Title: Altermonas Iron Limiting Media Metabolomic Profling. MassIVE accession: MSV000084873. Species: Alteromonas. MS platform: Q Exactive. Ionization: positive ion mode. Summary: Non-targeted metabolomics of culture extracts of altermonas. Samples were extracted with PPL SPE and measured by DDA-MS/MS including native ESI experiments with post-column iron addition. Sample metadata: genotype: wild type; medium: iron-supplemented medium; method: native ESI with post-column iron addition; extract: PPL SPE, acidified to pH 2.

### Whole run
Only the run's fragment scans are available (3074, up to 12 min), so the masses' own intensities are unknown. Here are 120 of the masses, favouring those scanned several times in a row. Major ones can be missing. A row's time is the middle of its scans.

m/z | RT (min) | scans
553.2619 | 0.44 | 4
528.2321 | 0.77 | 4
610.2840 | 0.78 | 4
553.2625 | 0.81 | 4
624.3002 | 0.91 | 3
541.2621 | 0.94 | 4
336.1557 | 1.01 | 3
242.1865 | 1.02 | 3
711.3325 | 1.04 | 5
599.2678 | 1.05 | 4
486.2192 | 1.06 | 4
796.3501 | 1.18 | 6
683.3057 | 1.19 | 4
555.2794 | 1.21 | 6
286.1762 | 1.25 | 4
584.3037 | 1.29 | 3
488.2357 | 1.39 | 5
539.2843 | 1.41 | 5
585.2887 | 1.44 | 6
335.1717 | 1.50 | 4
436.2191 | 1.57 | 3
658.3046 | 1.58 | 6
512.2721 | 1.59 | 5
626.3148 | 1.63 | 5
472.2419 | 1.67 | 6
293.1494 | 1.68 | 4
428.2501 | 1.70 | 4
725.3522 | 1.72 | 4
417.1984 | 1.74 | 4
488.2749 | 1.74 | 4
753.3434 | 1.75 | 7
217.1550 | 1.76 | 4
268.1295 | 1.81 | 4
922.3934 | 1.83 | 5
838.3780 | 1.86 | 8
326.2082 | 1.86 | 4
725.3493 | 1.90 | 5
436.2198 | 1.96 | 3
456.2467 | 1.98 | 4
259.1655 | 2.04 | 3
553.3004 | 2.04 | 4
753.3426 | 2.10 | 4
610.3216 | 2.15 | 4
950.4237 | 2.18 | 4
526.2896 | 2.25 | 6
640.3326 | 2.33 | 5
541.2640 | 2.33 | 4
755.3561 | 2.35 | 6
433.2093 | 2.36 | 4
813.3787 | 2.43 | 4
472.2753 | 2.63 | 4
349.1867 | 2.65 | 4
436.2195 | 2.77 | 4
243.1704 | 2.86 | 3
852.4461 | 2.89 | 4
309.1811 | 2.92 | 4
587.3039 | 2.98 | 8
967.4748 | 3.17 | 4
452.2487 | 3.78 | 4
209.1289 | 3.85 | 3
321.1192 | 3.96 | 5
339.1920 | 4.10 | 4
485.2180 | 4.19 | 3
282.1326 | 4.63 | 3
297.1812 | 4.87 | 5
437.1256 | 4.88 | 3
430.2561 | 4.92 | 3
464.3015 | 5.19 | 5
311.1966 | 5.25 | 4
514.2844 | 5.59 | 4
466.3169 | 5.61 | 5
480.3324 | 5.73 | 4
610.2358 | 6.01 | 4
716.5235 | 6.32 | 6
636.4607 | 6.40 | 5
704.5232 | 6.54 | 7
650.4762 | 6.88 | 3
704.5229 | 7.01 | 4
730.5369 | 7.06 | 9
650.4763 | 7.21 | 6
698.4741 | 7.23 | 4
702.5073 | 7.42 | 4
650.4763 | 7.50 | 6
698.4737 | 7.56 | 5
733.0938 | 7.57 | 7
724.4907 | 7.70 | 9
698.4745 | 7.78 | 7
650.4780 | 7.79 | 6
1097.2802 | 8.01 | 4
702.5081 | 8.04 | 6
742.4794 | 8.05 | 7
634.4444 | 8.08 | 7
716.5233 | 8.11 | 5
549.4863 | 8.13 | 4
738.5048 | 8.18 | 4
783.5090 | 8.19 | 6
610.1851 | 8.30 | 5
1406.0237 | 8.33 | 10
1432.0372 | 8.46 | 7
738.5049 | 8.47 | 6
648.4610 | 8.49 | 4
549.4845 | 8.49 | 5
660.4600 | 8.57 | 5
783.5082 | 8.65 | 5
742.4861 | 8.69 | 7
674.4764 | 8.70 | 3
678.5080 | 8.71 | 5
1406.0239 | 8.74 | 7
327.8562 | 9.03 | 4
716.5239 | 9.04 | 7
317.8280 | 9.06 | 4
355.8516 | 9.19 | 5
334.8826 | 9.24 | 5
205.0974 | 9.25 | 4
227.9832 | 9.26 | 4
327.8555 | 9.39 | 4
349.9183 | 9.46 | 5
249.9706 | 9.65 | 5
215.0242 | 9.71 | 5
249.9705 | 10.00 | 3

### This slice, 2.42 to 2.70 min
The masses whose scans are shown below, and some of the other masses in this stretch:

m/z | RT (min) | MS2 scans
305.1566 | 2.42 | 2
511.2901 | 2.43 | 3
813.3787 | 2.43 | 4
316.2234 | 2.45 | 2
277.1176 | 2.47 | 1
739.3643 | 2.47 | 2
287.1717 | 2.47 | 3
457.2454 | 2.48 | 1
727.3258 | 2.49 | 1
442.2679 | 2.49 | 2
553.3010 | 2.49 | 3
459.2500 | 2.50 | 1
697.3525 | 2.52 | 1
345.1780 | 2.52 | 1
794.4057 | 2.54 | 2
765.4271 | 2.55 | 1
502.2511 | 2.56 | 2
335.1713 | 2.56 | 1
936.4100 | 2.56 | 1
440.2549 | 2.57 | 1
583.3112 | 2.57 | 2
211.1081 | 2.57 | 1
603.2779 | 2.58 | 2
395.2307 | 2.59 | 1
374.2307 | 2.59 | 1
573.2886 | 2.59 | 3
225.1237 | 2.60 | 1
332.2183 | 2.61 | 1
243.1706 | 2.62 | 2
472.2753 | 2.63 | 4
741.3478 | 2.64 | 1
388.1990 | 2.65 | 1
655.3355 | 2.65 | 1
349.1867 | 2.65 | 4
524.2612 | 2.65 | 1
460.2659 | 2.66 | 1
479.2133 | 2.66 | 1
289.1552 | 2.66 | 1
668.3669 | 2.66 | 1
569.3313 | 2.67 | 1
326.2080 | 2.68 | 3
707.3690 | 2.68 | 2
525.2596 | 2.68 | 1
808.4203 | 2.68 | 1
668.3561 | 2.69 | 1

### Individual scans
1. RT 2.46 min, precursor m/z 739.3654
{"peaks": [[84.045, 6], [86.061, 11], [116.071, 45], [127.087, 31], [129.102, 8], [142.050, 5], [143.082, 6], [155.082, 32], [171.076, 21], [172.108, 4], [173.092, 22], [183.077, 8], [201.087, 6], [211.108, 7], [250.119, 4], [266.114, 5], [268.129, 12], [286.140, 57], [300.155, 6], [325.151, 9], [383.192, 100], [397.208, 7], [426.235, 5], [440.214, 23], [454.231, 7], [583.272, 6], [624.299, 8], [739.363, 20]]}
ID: C32H51N8O12+; most likely C32H50N8O12 as [M+H]+. No structure assigned. (p = 0.80).
Assigned peaks:
739.363 C32H51N8O12+ (precursor)
624.299 C27H42N7O10+ (loss of C5H9NO2)
583.272 C25H39N6O10+ (loss of C7H12N2O2)
300.155 C13H22N3O5+
286.140 C12H20N3O5+
268.129 C12H18N3O4+
266.114 C12H16N3O4+
250.119 C12H16N3O3+
211.108 C10H15N2O3+
201.087 C8H13N2O4+
183.077 C8H11N2O3+
173.092 C7H13N2O3+
172.108 C7H14N3O2+
171.076 C7H11N2O3+
155.082 C7H11N2O2+
143.082 C6H11N2O2+
142.050 C6H8NO3+
129.102 C6H13N2O+
127.087 C6H11N2O+
116.071 C5H10NO2+
86.061 C4H8NO+
84.045 C4H6NO+

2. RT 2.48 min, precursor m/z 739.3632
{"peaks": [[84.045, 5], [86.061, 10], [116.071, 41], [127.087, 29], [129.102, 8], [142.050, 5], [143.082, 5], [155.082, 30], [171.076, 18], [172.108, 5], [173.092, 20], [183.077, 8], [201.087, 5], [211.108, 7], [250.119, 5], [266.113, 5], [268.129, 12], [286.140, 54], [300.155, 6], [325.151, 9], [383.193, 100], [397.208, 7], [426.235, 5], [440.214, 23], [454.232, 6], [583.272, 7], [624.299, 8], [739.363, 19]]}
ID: C32H51N8O12+; most likely C32H50N8O12 as [M+H]+. No structure assigned. (p = 0.80).
Assigned peaks:
739.363 C32H51N8O12+ (precursor)
583.272 C25H39N6O10+ (loss of C7H12N2O2)
300.155 C13H22N3O5+
286.140 C12H20N3O5+
268.129 C12H18N3O4+
266.113 C12H16N3O4+
250.119 C12H16N3O3+
211.108 C10H15N2O3+
201.087 C8H13N2O4+
183.077 C8H11N2O3+
173.092 C7H13N2O3+
172.108 C7H14N3O2+
171.076 C7H11N2O3+
155.082 C7H11N2O2+
143.082 C6H11N2O2+
142.050 C6H8NO3+
129.102 C6H13N2O+
127.087 C6H11N2O+
116.071 C5H10NO2+
86.061 C4H8NO+
84.045 C4H6NO+

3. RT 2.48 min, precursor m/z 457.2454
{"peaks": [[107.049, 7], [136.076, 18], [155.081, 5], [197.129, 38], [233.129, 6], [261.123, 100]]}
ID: Tentatively Mabetailiamide, CC(C)C1NC(=O)C2CCCN2C(=O)C(Cc2ccc(O)cc2)NC(=O)C2CCCN2C1=O or a related isomer (C24H32N4O5, [M+H]+). (p = 0.59). Class: Carboxylic acids and derivatives.
Assigned peaks:
261.123 C14H17N2O3+ (loss of C10H16N2O2)
233.129 C13H17N2O2+
197.129 C10H17N2O2+
155.081 C7H11N2O2+
136.076 C8H10NO+
107.049 C7H7O+

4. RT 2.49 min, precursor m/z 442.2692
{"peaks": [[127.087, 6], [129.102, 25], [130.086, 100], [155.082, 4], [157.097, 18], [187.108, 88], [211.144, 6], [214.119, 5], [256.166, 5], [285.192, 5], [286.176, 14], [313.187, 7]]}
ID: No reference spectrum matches. Formula: undetermined. Fragments with one fitting formula: 157.097 C7H13N2O2+, 130.086 C6H12NO2+, 129.102 C6H13N2O+, 127.087 C6H11N2O+.

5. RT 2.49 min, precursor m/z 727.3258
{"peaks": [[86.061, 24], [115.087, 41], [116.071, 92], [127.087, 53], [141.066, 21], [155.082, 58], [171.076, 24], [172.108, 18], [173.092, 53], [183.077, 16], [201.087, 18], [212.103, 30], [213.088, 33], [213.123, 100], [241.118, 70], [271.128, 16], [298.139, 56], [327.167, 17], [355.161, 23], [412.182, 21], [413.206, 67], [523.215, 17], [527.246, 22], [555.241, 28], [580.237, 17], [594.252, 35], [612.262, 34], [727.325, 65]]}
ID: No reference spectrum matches. Tentative formulas, best first: C29H51N4O17+, score 0.16. Fragments with one fitting formula: 173.092 C7H13N2O3+, 172.108 C7H14N3O2+, 171.076 C7H11N2O3+, 155.082 C7H11N2O2+, 141.066 C6H9N2O2+, 127.087 C6H11N2O+, 116.071 C5H10NO2+, 115.087 C5H11N2O+, 86.061 C4H8NO+.

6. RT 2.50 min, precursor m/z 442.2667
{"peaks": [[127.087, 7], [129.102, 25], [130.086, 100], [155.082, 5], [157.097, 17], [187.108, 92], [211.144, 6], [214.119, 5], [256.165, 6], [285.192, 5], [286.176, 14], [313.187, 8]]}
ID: C20H36N5O6+; most likely C20H35N5O6 as [M+H]+. No structure assigned. (p = 0.87). Class: Polypeptides. A better scan would help confirm this.
Assigned peaks:
313.187 C14H25N4O4+ (loss of C6H11NO2)
286.176 C13H24N3O4+ (loss of C7H12N2O2)
285.192 C13H25N4O3+ (loss of C7H11NO3)
256.165 C12H22N3O3+ (loss of C8H14N2O3)
214.119 C9H16N3O3+
211.144 C11H19N2O2+
187.108 C8H15N2O3+
157.097 C7H13N2O2+
155.082 C7H11N2O2+
130.086 C6H12NO2+
129.102 C6H13N2O+
127.087 C6H11N2O+

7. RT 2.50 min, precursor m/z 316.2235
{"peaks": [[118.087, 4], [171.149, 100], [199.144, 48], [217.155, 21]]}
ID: Tentatively CC(C)C(N)C(=O)NC(C(=O)NC(C(=O)O)C(C)C)C(C)C or a related isomer (C15H29N3O4, [M+H]+). (p = 0.51).
Assigned peaks:
217.155 C10H21N2O3+ (loss of C5H9NO)
199.144 C10H19N2O2+ (loss of C5H11NO2)
171.149 C9H19N2O+ (loss of C6H11NO3)
Ranked candidates for C15H29N3O4 [M+H]+:
CC(C)C(N)C(=O)NC(C(=O)NC(C(=O)O)C(C)C)C(C)C (0.44)
something else (0.56)

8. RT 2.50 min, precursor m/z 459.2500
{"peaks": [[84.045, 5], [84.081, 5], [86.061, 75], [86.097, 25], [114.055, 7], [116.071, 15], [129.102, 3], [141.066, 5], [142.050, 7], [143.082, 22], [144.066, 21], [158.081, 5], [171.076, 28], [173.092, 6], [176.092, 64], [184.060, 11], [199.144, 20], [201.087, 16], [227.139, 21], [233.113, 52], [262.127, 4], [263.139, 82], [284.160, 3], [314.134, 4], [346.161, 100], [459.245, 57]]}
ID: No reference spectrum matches. Formula: undetermined. Fragments with one fitting formula: 173.092 C7H13N2O3+, 171.076 C7H11N2O3+, 158.081 C7H12NO3+, 144.066 C6H10NO3+, 143.082 C6H11N2O2+, 142.050 C6H8NO3+, 141.066 C6H9N2O2+, 116.071 C5H10NO2+, 114.055 C5H8NO2+, 86.097 C5H12N+, 86.061 C4H8NO+, 84.045 C4H6NO+. Often a marker: 86.097 (leucine or isoleucine immonium); isomers are possible.

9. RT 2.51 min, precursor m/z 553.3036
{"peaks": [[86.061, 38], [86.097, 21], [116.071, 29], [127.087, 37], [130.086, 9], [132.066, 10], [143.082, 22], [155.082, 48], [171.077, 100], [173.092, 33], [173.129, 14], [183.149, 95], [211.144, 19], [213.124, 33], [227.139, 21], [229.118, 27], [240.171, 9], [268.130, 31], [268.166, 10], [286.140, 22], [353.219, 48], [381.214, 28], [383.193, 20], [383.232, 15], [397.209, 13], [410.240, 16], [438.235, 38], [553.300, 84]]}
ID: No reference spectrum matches. Formula: undetermined. Fragments with one fitting formula: 173.092 C7H13N2O3+, 171.077 C7H11N2O3+, 155.082 C7H11N2O2+, 143.082 C6H11N2O2+, 132.066 C5H10NO3+, 130.086 C6H12NO2+, 127.087 C6H11N2O+, 116.071 C5H10NO2+, 86.097 C5H12N+, 86.061 C4H8NO+. Often a marker: 86.097 (leucine or isoleucine immonium); isomers are possible.

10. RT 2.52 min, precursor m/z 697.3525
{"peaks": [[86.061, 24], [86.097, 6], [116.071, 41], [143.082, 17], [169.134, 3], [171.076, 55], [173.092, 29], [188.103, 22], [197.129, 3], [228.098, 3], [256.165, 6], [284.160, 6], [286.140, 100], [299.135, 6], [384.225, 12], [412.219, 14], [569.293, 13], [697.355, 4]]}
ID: Tentatively CC(C)CC(NC(=O)CNC(=O)C1CC(O)CN1C(=O)C(C)NC(=O)CN)C(=O)N1CC(O)CC1C(=O)NCC(=O)N1CCCC1C(=O)O or a related isomer (C30H48N8O11, [M+H]+). (p = 0.51).
Assigned peaks:
697.355 C30H49N8O11+ (precursor)
569.293 C25H41N6O9+ (loss of C5H8N2O2)
384.225 C17H30N5O5+
286.140 C12H20N3O5+
284.160 C13H22N3O4+
256.165 C12H22N3O3+
188.103 C7H14N3O3+
173.092 C7H13N2O3+
171.076 C7H11N2O3+
143.082 C6H11N2O2+
116.071 C5H10NO2+
86.097 C5H12N+
86.061 C4H8NO+
Ranked candidates for C30H48N8O11 [M+H]+:
CC(C)CC(NC(=O)CNC(=O)C1CC(O)CN1C(=O)C(C)NC(=O)CN)C(=O)N1CC(O)CC1C(=O)NCC(=O)N1CCCC1C(=O)O (0.11)
something else (0.89)

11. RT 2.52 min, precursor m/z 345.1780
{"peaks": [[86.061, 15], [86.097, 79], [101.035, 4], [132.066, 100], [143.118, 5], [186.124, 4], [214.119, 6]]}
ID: Tentative composition C17H26N2NaO4+. This ion alone may not settle the call. (p = 0.50).
Assigned peaks:
143.118 C7H15N2O+
132.066 C5H10NO3+
86.097 C5H12N+
86.061 C4H8NO+

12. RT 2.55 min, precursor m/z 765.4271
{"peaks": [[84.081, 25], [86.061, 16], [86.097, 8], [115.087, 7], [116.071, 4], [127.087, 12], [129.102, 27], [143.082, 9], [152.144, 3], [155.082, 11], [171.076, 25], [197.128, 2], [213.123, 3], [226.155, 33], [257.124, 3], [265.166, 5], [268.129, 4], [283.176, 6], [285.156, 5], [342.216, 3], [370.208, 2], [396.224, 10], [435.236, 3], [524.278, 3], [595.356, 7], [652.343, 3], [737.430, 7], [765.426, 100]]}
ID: C34H57N10O10+; most likely C34H56N10O10 as [M+H]+. No structure assigned. (p = 0.81).
Assigned peaks:
765.426 C34H57N10O10+ (precursor)
737.430 C33H57N10O9+ (loss of CO)
652.343 C28H46N9O9+ (loss of C6H11NO)
595.356 C27H47N8O7+ (loss of C7H10N2O3)
342.216 C16H24N9+
268.129 C12H18N3O4+
226.155 C11H20N3O2+
213.123 C10H17N2O3+
197.128 C10H17N2O2+
171.076 C7H11N2O3+
155.082 C7H11N2O2+
152.144 C10H18N+
143.082 C6H11N2O2+
129.102 C6H13N2O+
127.087 C6H11N2O+
116.071 C5H10NO2+
115.087 C5H11N2O+
86.097 C5H12N+
86.061 C4H8NO+
84.081 C5H10N+

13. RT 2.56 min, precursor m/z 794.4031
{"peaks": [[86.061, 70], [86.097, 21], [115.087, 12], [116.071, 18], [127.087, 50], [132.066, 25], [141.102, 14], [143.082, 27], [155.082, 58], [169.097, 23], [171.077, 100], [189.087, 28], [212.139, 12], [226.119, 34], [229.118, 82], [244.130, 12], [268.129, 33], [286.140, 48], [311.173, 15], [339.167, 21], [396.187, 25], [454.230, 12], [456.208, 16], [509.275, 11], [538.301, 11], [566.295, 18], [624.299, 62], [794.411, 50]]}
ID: Tentative composition C35H56N9O12+. (p = 0.51).
Assigned peaks:
794.411 C35H56N9O12+ (precursor)
311.173 C15H19N8+
286.140 C12H20N3O5+
268.129 C12H18N3O4+
229.118 C10H17N2O4+
226.119 C10H16N3O3+
212.139 C10H18N3O2+
189.087 C7H13N2O4+
171.077 C7H11N2O3+
169.097 C8H13N2O2+
155.082 C7H11N2O2+
143.082 C6H11N2O2+
141.102 C7H13N2O+
132.066 C5H10NO3+
127.087 C6H11N2O+
116.071 C5H10NO2+
115.087 C5H11N2O+
86.097 C5H12N+
86.061 C4H8NO+

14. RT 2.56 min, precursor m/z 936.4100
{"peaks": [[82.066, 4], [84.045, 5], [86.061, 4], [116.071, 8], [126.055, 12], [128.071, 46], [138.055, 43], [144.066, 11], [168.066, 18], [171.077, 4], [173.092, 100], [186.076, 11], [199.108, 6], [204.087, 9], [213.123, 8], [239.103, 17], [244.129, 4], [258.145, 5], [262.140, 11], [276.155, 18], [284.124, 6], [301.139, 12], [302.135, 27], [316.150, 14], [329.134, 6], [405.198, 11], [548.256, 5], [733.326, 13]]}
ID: Level 3: related to the [M+H]+ ion of (NAG)(anNAM)-AemG, CC(=O)NC1C(OC2C3COC(O3)C(NC(C)=O)C2OC(C)C(=O)NC(C)C(=O)NC(CCC(=O)NC(CCCC(N)C(=O)O)C(=O)NCC(=O)O)C(=O)O)OC(CO)C(O)C1O, with +C2H4 (+28.0313 Da). So [M+H]+ of C38H61N7O20. The scaffold is a hypothesis.
Assigned peaks:
733.326 C30H49N6O15+
329.134 C14H21N2O7+
302.135 C12H20N3O6+
301.139 C13H21N2O6+
284.124 C12H18N3O5+
239.103 C11H15N2O4+
213.123 C10H17N2O3+
204.087 C8H14NO5+
186.076 C8H12NO4+
173.092 C7H13N2O3+
168.066 C8H10NO3+
144.066 C6H10NO3+
138.055 C7H8NO2+
128.071 C6H10NO2+
126.055 C6H8NO2+
116.071 C5H10NO2+

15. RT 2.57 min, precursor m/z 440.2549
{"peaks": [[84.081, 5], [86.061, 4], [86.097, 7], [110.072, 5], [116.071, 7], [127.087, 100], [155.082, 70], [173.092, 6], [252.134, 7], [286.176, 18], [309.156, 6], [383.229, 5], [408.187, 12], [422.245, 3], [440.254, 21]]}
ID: Formula only (level 4): C25H33N3O4, [M+H]+.
Assigned peaks:
440.254 C25H34N3O4+ (precursor)
286.176 C13H24N3O4+ (loss of C12H10)
252.134 C12H18N3O3+ (loss of C13H16O)
173.092 C7H13N2O3+
155.082 C7H11N2O2+
127.087 C6H11N2O+
116.071 C5H10NO2+
110.072 C5H8N3+
86.097 C5H12N+
84.081 C5H10N+

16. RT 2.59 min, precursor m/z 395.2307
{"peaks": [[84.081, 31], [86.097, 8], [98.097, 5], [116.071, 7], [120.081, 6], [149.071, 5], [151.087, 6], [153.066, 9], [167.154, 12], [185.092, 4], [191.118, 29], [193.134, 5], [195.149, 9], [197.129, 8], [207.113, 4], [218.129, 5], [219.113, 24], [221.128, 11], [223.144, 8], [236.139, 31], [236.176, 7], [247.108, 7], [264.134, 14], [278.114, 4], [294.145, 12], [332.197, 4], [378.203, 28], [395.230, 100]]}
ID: Tentative composition C19H31N4O5+. (p = 0.77).
Assigned peaks:
395.230 C19H31N4O5+ (precursor)
378.203 C19H28N3O5+ (loss of NH3)
332.197 C18H26N3O3+ (loss of CH5NO2)
294.145 C14H20N3O4+ (loss of C5H11NO)
278.114 C13H16N3O4+ (loss of C6H15NO)
264.134 C13H18N3O3+ (loss of C6H13NO2)
247.108 C13H15N2O3+ (loss of C6H16N2O2)
236.176 C13H22N3O+ (loss of C6H9NO4)
236.139 C12H18N3O2+ (loss of C7H13NO3)
223.144 C12H19N2O2+ (loss of C7H12N2O3)
221.128 C12H17N2O2+ (loss of C7H14N2O3)
219.113 C12H15N2O2+ (loss of C7H16N2O3)
218.129 C12H16N3O+ (loss of C7H15NO4)
207.113 C11H15N2O2+ (loss of C8H16N2O3)
197.129 C10H17N2O2+ (loss of C9H14N2O3)
195.149 C11H19N2O+
193.134 C11H17N2O+
191.118 C11H15N2O+
185.092 C8H13N2O3+
167.154 C10H19N2+
153.066 C7H9N2O2+
151.087 C8H11N2O+
149.071 C8H9N2O+
120.081 C8H10N+
116.071 C5H10NO2+
98.097 C6H12N+
86.097 C5H12N+
84.081 C5H10N+

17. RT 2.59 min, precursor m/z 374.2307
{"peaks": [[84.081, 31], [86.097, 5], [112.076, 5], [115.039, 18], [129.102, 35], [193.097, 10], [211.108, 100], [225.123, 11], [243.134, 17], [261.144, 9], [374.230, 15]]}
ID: Tentative composition C17H32N3O6+. (p = 0.59).
Assigned peaks:
374.230 C17H32N3O6+ (precursor)
261.144 C11H21N2O5+ (loss of C6H11NO)
243.134 C11H19N2O4+ (loss of C6H13NO2)
225.123 C11H17N2O3+ (loss of C6H15NO3)
211.108 C10H15N2O3+ (loss of C7H17NO3)
193.097 C10H13N2O2+
129.102 C6H13N2O+
115.039 C5H7O3+
112.076 C6H10NO+
86.097 C5H12N+
84.081 C5H10N+

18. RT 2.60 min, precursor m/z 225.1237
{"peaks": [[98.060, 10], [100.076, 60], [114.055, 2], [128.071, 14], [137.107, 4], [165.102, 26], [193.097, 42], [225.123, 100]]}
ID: C11H17N2O3+; most likely C11H16N2O3 as [M+H]+. No structure assigned. (p = 0.71). Class: Carboxylic acids and derivatives.
Assigned peaks:
225.123 C11H17N2O3+ (precursor)
193.097 C10H13N2O2+ (loss of CH4O)
165.102 C9H13N2O+ (loss of C2H4O2)
137.107 C8H13N2+ (loss of C3H4O3)
128.071 C6H10NO2+ (loss of C5H7NO)
100.076 C5H10NO+ (loss of C6H7NO2)
98.060 C5H8NO+ (loss of C6H9NO2)
Ranked candidates for C11H16N2O3 [M+H]+:
5-methoxy-1,7-diazatricyclo[7.3.0.03,7]dodecane-2,8-dione, COC1CC2C(=O)N3CCCC3C(=O)N2C1 (0.24)
COC12CCCN1C(=O)C1CCCN1C2=O (in silico) (0.06)
something else (0.70)

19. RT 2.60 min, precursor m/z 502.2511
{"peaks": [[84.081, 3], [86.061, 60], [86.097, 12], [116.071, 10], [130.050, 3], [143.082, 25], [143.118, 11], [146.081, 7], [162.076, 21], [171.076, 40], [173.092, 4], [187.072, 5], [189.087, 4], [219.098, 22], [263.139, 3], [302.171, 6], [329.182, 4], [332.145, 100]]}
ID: C21H36N5O9+; most likely C21H35N5O9 as [M+H]+. No structure assigned. (p = 0.98).
Assigned peaks:
332.145 C13H22N3O7+ (loss of C8H14N2O2)
302.171 C13H24N3O5+
219.098 C8H15N2O5+
187.072 C7H11N2O4+
171.076 C7H11N2O3+
162.076 C6H12NO4+
146.081 C6H12NO3+
143.118 C7H15N2O+
143.082 C6H11N2O2+
116.071 C5H10NO2+
86.097 C5H12N+
86.061 C4H8NO+

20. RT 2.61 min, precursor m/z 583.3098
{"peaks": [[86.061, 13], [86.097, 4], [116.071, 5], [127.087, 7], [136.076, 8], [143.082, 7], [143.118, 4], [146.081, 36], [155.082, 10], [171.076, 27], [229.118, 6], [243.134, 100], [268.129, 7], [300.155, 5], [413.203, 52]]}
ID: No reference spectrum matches. Tentative formulas, best first: C26H43N6O9+, score 0.14. Fragments with one fitting formula: 171.076 C7H11N2O3+, 155.082 C7H11N2O2+, 146.081 C6H12NO3+, 143.082 C6H11N2O2+, 136.076 C8H10NO+, 127.087 C6H11N2O+, 86.061 C4H8NO+.

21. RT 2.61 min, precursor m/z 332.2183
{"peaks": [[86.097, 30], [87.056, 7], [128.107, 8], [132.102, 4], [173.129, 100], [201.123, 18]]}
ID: C15H30N3O5+; most likely C15H29N3O5 as [M+H]+. No structure assigned. (p = 1.00). Class: Carboxylic acids and derivatives.
Assigned peaks:
201.123 C9H17N2O3+ (loss of C6H13NO2)
173.129 C8H17N2O2+ (loss of C7H13NO3)
132.102 C6H14NO2+
128.107 C7H14NO+
87.056 C3H7N2O+
86.097 C5H12N+
Ranked candidates for C15H29N3O5 [M+H]+:
Ser-Ile-Ile, CCC(C)C(NC(=O)C(NC(=O)C(N)CO)C(C)CC)C(=O)O (0.16)
Ser-Ile-Leu, CCC(C)C(NC(=O)C(N)CO)C(=O)NC(CC(C)C)C(=O)O (0.10)
Ser-Leu-Leu, CC(C)CC(NC(=O)C(CC(C)C)NC(=O)C(N)CO)C(=O)O (0.04)
Ser-Leu-Ile, CCC(C)C(NC(=O)C(CC(C)C)NC(=O)C(N)CO)C(=O)O (0.04)
something else (0.66)

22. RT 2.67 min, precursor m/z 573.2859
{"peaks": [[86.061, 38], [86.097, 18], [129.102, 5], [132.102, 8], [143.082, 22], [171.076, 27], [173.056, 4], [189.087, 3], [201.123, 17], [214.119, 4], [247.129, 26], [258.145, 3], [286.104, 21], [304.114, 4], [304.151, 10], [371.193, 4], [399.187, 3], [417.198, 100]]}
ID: C24H41N6O10+; most likely C24H40N6O10 as [M+H]+. No structure assigned. (p = 0.99).
Assigned peaks:
417.198 C17H29N4O8+ (loss of C7H12N2O2)
304.151 C12H22N3O6+
304.114 C11H18N3O7+
286.104 C11H16N3O6+
247.129 C10H19N2O5+
214.119 C9H16N3O3+
201.123 C9H17N2O3+
173.056 C6H9N2O4+
171.076 C7H11N2O3+
143.082 C6H11N2O2+
132.102 C6H14NO2+
129.102 C6H13N2O+
86.097 C5H12N+
86.061 C4H8NO+

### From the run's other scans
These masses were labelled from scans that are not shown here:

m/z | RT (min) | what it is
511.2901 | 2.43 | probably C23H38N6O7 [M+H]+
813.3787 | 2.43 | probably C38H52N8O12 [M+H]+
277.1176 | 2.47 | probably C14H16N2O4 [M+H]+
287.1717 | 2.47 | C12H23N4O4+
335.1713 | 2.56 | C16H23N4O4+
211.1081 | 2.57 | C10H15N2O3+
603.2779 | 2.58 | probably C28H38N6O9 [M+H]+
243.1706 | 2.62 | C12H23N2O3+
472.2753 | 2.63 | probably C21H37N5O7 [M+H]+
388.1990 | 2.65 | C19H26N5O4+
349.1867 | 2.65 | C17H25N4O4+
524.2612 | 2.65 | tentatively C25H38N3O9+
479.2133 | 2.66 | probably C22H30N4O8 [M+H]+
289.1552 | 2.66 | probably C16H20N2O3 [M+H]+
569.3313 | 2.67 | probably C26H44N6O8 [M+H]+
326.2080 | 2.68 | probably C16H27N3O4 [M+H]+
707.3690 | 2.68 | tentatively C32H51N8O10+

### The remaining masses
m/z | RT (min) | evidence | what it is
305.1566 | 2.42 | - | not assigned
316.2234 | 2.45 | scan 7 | tentatively CC(C)C(N)C(=O)NC(C(=O)NC(C(=O)O)C(C)C)C(C)C or an isomer, C15H29N3O4 [M+H]+
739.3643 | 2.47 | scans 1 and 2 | probably C32H50N8O12 [M+H]+
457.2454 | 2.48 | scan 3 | tentatively Mabetailiamide or an isomer, C24H32N4O5 [M+H]+
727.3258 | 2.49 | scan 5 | not assigned
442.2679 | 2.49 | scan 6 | probably C20H35N5O6 [M+H]+
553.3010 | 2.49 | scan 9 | not assigned
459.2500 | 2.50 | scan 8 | not assigned
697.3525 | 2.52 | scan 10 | tentatively CC(C)CC(NC(=O)CNC(=O)C1CC(O)CN1C(=O)C(C)NC(=O)CN)C(=O)N1CC(O)CC1C(=O)NCC(=O)N1CCCC1C(=O)O or an isomer, C30H48N8O11 [M+H]+
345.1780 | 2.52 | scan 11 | tentatively C17H26N2NaO4+
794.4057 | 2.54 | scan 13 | tentatively C35H56N9O12+
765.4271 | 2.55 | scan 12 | probably C34H56N10O10 [M+H]+
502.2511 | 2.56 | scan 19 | probably C21H35N5O9 [M+H]+
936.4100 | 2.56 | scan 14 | probably C38H61N7O20 [M+H]+
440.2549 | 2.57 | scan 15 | probably C25H33N3O4 [M+H]+
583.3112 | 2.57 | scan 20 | not assigned
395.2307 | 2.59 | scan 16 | tentatively C19H31N4O5+
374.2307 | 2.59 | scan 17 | tentatively C17H32N3O6+
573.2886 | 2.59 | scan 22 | probably C24H40N6O10 [M+H]+
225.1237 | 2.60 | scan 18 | probably C11H16N2O3 [M+H]+
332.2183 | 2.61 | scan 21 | probably C15H29N3O5 [M+H]+
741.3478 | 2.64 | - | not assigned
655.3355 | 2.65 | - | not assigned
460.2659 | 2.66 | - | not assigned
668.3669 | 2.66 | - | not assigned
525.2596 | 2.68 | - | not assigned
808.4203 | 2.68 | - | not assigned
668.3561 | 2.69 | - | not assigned